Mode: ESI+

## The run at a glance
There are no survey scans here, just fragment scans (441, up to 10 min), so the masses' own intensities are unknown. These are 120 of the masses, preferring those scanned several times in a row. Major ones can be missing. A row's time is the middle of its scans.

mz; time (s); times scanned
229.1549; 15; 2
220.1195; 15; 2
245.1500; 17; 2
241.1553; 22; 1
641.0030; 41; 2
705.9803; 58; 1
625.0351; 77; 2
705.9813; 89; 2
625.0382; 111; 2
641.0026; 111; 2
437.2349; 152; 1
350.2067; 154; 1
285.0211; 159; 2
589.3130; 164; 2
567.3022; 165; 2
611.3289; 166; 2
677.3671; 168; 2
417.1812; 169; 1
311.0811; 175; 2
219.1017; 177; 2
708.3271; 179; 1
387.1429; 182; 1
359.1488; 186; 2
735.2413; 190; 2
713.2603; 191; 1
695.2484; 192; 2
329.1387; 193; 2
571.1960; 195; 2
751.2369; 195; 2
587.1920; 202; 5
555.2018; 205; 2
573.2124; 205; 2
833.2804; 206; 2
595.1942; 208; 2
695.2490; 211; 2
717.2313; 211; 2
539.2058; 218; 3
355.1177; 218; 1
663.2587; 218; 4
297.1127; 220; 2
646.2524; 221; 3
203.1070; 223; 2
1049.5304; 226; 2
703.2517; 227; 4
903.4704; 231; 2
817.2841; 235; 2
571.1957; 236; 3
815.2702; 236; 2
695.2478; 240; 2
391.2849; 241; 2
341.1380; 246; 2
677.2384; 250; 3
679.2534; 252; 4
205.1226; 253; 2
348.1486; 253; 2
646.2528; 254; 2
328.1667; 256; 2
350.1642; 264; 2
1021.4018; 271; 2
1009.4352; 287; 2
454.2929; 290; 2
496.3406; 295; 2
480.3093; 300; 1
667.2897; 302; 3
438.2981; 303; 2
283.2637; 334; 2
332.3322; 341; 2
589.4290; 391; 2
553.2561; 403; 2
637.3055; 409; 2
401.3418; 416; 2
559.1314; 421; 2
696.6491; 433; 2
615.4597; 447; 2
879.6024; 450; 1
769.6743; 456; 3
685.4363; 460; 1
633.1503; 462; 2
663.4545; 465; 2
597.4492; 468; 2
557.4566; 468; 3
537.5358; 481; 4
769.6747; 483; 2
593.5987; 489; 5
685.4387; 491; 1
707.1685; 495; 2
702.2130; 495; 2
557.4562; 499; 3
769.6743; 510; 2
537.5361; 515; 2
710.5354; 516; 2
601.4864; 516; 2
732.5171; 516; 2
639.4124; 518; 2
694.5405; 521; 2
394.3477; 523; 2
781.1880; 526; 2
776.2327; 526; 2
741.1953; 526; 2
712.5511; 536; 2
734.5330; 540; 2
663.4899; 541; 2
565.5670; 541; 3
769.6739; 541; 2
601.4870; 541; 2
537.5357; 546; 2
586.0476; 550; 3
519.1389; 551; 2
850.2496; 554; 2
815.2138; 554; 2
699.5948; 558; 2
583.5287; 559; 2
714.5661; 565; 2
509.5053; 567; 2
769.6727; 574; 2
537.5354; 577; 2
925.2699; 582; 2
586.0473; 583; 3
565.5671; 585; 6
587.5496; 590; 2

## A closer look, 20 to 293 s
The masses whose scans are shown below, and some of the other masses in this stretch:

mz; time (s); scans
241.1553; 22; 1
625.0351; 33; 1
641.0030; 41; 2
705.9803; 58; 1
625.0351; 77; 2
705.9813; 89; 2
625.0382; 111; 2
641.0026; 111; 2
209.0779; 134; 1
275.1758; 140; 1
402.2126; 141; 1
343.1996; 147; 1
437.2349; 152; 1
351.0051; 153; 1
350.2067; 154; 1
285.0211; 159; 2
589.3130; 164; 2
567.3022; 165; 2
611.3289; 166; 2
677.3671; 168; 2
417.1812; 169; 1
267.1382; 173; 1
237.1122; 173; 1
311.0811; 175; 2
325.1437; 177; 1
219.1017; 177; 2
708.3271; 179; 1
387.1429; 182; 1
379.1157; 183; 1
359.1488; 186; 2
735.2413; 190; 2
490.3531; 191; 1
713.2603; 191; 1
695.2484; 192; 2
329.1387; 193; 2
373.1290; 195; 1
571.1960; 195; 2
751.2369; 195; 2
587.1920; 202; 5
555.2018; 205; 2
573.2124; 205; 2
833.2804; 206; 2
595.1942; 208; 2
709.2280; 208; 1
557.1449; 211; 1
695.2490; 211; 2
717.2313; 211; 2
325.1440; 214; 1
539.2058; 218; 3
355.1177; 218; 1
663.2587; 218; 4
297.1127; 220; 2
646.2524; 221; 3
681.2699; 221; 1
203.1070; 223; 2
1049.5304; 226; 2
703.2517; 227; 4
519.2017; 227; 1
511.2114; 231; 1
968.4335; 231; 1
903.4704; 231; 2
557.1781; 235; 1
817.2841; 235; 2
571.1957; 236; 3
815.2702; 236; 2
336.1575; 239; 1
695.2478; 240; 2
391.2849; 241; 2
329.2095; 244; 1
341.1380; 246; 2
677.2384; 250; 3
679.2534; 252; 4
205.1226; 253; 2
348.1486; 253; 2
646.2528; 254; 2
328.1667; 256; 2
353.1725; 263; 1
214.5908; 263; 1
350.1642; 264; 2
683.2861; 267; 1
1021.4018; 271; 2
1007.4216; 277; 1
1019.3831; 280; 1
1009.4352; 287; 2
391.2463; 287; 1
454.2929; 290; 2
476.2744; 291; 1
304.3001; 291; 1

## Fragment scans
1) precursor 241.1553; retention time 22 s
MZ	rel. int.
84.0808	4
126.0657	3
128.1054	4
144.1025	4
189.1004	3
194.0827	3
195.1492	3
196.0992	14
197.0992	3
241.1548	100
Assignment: Precursor loses CH2O2 to 195.1492. By mass alone: 144.1025 C7H14NO2+, 84.0808 C5H10N+. No confident formula. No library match.

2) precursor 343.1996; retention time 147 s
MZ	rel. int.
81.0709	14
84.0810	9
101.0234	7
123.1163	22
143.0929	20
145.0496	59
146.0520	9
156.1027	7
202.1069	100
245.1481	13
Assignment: By mass alone: 143.0929 C5H11N4O+, 101.0234 C4H5O3+, 84.0810 C5H10N+. No confident formula. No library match.

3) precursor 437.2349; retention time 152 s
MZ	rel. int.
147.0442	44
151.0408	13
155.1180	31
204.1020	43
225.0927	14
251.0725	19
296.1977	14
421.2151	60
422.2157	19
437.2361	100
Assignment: By mass alone: 155.1180 C8H15N2O+. No confident formula. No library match.

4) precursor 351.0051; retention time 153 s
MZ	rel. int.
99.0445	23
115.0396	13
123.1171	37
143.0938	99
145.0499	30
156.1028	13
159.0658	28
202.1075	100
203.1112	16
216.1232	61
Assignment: By mass alone: 145.0499 C6H9O4+, 123.1171 C9H15+, 115.0396 C5H7O3+, 99.0445 C5H7O2+. No confident formula. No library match.

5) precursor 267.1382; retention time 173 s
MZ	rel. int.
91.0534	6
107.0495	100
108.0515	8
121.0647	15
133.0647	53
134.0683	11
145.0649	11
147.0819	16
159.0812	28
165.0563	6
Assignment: C18H19O2+; most likely C18H18O2 as [M+H]+. No structure assigned.
Chance of each structure for C18H18O2 [M+H]+: 8% 4b,5,6,10b,11,12-hexahydrochrysene-2,8-diol, Oc1ccc2c(c1)CCC1c3ccc(O)cc3CCC21; 5% Oc1ccc2c(c1)CCC1(C2)Cc2ccc(O)cc2C1; 4% Oc1ccc2c(c1)CC1(CC2)Cc2ccc(O)cc2C1; 83% none of these

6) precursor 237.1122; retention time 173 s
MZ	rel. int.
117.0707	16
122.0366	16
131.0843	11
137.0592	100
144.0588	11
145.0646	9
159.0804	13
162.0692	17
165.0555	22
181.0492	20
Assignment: Precursor loses C4H8 to 181.0492. C13H17O4+; most likely C13H16O4 as [M+H]+. No structure assigned.

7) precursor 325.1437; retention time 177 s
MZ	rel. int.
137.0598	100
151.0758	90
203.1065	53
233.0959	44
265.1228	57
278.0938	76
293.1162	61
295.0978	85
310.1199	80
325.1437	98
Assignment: Ion formula C20H21O4+; adduct and structure open.

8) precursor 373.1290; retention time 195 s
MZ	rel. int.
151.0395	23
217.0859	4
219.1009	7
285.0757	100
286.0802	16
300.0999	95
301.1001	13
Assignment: Ion formula probably C20H21O7+. Another ion of the same compound would help confirm this.

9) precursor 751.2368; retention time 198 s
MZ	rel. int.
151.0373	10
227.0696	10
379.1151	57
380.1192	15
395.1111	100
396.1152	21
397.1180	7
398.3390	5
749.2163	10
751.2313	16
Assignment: Ion formula probably C40H40NaO13+. Another ion of the same compound would help confirm this.

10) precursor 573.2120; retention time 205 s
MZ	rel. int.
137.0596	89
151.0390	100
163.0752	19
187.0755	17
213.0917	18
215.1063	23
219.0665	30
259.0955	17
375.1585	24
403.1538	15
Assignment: Ion formula probably C33H33O9+.

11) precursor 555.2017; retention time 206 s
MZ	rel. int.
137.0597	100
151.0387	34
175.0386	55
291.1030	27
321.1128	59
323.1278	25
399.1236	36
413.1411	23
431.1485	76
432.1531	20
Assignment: C33H31O8+; most likely C33H30O8 as [M+H]+. No structure assigned.

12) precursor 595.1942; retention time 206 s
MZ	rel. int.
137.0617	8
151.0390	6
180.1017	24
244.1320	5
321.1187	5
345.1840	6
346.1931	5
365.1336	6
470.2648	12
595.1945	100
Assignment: Ion formula probably C33H32NaO9+. Another ion of the same compound would help confirm this.

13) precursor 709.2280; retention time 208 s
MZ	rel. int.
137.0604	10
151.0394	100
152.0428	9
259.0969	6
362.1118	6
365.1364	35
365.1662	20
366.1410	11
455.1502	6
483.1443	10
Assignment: C40H37O12+; most likely C40H36O12 as [M+H]+. No structure assigned.

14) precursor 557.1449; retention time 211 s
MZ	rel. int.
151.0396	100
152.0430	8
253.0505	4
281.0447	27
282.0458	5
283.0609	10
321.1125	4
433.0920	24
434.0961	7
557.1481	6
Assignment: C31H25O10+; most likely C31H24O10 as [M+H]+. No structure assigned.

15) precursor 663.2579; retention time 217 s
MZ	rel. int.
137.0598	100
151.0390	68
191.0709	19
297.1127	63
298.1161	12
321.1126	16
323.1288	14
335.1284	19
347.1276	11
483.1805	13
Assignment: Ion formula probably C40H39O9+.

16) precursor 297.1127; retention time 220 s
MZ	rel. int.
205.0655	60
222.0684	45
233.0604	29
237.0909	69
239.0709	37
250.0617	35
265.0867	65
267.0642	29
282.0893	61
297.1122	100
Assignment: Precursor loses CH4O to 265.0867, C2H4O2 to 237.0909. C18H17O4+; most likely C18H16O4 as [M+H]+. No structure assigned.
Chance of each structure for C18H16O4 [M+H]+: 37% 5-(4-hydroxy-3-methoxyphenyl)-3-methoxynaphthalen-2-ol, COc1cc(-c2cccc3cc(O)c(OC)cc23)ccc1O; 11% Dehydroxymethylailanthoidol, C=Cc1cc(OC)c2oc(-c3ccc(O)c(OC)c3)cc2c1; 9% 8-(4-hydroxy-3-methoxyphenyl)-3-methoxynaphthalen-2-ol, COc1cc(-c2cccc3cc(OC)c(O)cc23)ccc1O; 5% COc1ccc(C=Cc2cc(OC)c3ccoc3c2)cc1O; 5% COc1ccc(C=Cc2cc(OC)c3occc3c2)cc1O; 33% none of these

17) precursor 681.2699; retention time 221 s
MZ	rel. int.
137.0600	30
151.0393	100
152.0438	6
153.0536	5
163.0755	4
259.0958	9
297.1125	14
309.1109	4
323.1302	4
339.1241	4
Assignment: Tentatively Ramonanin B, (rel)-, C=C1C(c2ccc(O)c(OC)c2)OC(c2ccc(O)c(OC)c2)C12CCC1=C(C2)C(c2ccc(O)c(OC)c2)OC1c1ccc(O)c(OC)c1 (C40H40O10, [M+H]+).
Chance of each structure for C40H40O10 [M+H]+: 69% Ramonanin B, (rel)-, C=C1C(c2ccc(O)c(OC)c2)OC(c2ccc(O)c(OC)c2)C12CCC1=C(C2)C(c2ccc(O)c(OC)c2)OC1c1ccc(O)c(OC)c1; 31% none of these

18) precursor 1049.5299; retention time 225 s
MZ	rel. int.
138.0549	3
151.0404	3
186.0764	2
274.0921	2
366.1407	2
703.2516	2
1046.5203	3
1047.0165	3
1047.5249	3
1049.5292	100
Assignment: Ion formula C52H82NaO20+; adduct and structure open. Another ion of the same compound would help confirm this.

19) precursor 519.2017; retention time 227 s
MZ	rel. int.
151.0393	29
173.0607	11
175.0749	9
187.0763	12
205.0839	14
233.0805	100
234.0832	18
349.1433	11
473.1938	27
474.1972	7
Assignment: Ion formula probably C30H31O8+.

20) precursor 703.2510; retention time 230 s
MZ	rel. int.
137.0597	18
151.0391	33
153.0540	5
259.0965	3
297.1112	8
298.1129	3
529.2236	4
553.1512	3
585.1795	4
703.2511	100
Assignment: Tentatively Ramonanin B, (rel)-, C=C1C(c2ccc(O)c(OC)c2)OC(c2ccc(O)c(OC)c2)C12CCC1=C(C2)C(c2ccc(O)c(OC)c2)OC1c1ccc(O)c(OC)c1 (C40H40O10, [M+Na]+).
Chance of each structure for C40H40O10 [M+Na]+: 53% Ramonanin B, (rel)-, C=C1C(c2ccc(O)c(OC)c2)OC(c2ccc(O)c(OC)c2)C12CCC1=C(C2)C(c2ccc(O)c(OC)c2)OC1c1ccc(O)c(OC)c1; 47% none of these

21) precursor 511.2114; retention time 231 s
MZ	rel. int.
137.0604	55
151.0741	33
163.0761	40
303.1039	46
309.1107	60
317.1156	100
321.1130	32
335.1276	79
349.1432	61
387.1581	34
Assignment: Reads as calcium adduct ion (CaC18H39N4O8S+).

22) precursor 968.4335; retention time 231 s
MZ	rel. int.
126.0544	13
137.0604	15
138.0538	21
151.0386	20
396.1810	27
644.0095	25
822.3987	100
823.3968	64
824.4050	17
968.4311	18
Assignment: By mass alone: 151.0386 C8H7O3+, 137.0604 C8H9O2+. No confident formula. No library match.

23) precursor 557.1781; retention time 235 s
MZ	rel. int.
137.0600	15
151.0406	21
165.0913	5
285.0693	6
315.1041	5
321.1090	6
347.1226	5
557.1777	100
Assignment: By mass alone: 165.0913 C10H13O2+, 137.0600 C8H9O2+. No confident formula. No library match.

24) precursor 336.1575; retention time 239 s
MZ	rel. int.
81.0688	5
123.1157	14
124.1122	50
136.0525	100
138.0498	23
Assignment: Ion formula probably C15H27ClNO5+.
Chance of each structure for C15H26ClNO5 [M+H]+: 15% CC1(C)CC(OC(=O)CCC(=O)O)CC(C)(C)N1OCCCl (in silico); 85% none of these

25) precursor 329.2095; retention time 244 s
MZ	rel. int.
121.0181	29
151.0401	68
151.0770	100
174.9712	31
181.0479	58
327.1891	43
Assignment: Ion formula probably C19H30NaO3+. This scan alone may not settle the call.

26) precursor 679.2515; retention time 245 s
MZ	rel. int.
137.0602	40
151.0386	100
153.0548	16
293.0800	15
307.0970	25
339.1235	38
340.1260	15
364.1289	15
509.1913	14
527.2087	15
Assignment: By mass alone: 153.0548 C8H9O3+, 151.0386 C8H7O3+, 137.0602 C8H9O2+. Tentative formulas, best first: C27H43N4O14S+ 0.09. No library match.

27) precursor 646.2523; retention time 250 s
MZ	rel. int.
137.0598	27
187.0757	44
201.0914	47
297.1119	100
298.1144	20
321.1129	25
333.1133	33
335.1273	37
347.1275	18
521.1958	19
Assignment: By mass alone: 137.0598 C8H9O2+. No confident formula. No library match.

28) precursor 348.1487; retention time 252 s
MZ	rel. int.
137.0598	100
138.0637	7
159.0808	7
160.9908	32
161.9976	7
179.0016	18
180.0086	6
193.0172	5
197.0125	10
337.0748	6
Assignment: Reads as calcium adduct ion (CaC17H26NO4+).

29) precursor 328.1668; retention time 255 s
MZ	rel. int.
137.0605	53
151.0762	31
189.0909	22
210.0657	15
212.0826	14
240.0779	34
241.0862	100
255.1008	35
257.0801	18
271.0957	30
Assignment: Reads as calcium adduct ion (CaC14H28N2O4+).

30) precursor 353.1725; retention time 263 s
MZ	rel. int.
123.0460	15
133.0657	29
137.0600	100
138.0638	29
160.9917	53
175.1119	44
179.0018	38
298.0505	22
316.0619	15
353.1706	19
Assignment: Tentatively dihydroguaiaretic acid, COc1cc(CC(C)C(C)Cc2ccc(O)c(OC)c2)ccc1O or a related isomer (C20H26O4, [M+Na]+).

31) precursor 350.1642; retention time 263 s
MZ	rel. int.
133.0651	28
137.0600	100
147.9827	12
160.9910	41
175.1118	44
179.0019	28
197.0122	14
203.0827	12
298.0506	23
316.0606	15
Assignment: By mass alone: 137.0600 C8H9O2+. No confident formula. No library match.

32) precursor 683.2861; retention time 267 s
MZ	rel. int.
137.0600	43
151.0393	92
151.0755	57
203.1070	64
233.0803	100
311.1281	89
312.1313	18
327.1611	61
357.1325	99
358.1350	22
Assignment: By mass alone: 151.0755 C9H11O2+, 137.0600 C8H9O2+. No confident formula. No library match.

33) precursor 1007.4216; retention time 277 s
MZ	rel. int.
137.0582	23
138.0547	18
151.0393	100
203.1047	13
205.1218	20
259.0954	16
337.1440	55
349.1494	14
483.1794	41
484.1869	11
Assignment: By mass alone: 138.0547 C7H8NO2+. No confident formula. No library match.

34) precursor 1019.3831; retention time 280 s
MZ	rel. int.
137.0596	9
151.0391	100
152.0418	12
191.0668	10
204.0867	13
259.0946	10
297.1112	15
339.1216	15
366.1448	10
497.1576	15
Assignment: No confident formula. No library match.

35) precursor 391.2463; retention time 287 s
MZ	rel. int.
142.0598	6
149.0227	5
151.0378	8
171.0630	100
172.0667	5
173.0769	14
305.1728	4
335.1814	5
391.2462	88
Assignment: C21H36NaO5+; most likely C21H36O5 as [M+Na]+. No structure assigned.

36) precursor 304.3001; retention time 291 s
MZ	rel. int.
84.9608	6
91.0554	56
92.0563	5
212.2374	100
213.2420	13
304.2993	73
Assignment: [M]+ of C21H38N; probably Benzododecinium, CCCCCCCCCCCC[N+](C)(C)Cc1ccccc1 or a near isomer. This scan alone may not settle the call.

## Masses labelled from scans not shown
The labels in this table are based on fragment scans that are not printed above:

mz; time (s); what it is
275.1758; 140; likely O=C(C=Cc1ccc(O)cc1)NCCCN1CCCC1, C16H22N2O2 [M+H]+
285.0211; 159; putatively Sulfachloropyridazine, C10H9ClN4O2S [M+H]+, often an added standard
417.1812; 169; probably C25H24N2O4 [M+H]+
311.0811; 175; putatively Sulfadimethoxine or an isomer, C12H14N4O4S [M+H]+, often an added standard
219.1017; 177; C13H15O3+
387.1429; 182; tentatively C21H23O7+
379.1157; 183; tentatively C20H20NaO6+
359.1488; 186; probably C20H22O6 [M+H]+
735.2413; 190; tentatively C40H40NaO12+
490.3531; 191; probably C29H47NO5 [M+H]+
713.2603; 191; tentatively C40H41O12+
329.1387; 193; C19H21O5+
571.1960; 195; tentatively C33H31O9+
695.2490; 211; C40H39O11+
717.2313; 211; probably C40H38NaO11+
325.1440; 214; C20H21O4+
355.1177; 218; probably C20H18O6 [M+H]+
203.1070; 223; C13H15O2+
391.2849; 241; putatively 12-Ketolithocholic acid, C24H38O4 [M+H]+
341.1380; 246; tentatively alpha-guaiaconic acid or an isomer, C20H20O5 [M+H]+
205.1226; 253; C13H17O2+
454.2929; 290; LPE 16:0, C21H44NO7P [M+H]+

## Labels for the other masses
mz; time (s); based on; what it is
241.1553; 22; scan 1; not assigned
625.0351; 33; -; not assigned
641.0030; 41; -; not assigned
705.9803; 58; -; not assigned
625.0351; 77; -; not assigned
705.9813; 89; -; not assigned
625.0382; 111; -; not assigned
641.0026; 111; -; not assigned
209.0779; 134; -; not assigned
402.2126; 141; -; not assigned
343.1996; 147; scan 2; not assigned
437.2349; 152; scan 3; not assigned
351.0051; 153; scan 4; not assigned
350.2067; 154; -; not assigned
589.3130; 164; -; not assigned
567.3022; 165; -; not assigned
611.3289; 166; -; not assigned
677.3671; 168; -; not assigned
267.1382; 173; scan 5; probably C18H18O2 [M+H]+
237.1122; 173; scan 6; probably C13H16O4 [M+H]+
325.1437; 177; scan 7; C20H21O4+
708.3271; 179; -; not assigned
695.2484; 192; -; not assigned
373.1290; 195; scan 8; tentatively C20H21O7+
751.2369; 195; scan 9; tentatively C40H40NaO13+
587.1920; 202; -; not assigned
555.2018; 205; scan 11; probably C33H30O8 [M+H]+
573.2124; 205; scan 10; tentatively C33H33O9+
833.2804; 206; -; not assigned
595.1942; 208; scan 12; tentatively C33H32NaO9+
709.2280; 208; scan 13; probably C40H36O12 [M+H]+
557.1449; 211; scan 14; probably C31H24O10 [M+H]+
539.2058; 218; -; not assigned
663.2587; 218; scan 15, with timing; probably [M+H-H2O]+ of the molecule that gives 681.2699 (tentatively Ramonanin B, (rel)-)
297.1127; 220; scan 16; probably C18H16O4 [M+H]+
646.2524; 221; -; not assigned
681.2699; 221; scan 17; tentatively Ramonanin B, (rel)-, C40H40O10 [M+H]+
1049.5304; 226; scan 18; probably C52H82NaO20+
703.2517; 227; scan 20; tentatively Ramonanin B, (rel)-, C40H40O10 [M+Na]+
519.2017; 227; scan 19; tentatively C30H31O8+
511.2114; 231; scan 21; probably a calcium adduct ion
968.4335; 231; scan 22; not assigned
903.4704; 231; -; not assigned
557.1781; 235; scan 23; not assigned
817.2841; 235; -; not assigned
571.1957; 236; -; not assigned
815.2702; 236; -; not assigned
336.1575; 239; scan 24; tentatively C15H27ClNO5+
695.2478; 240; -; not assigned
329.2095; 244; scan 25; tentatively C19H30NaO3+
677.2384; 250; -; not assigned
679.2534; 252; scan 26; not assigned
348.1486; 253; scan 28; probably a calcium adduct ion
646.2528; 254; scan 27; not assigned
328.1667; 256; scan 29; probably a calcium adduct ion
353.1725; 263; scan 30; tentatively dihydroguaiaretic acid or an isomer, C20H26O4 [M+Na]+
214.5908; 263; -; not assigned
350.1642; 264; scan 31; not assigned
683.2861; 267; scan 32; not assigned
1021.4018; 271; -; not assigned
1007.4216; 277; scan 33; not assigned
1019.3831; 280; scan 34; not assigned
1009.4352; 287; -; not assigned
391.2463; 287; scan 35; probably C21H36O5 [M+Na]+
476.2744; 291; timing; probably [M+Na]+ of the molecule that gives 454.2929 (LPE 16:0)
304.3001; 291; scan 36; likely Benzododecinium or an isomer, C21H38N [M]+, usually a lab contaminant

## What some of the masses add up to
- At 221 s, 2 masses probably come from one molecule, tentatively Ramonanin B, (rel)- (C40H40O10): 681.2699 [M+H]+ and 663.2587 [M+H-H2O]+.
- At 290 s, 2 masses probably come from one molecule, LPE 16:0 (C21H44NO7P): 454.2929 [M+H]+ and 476.2744 [M+Na]+.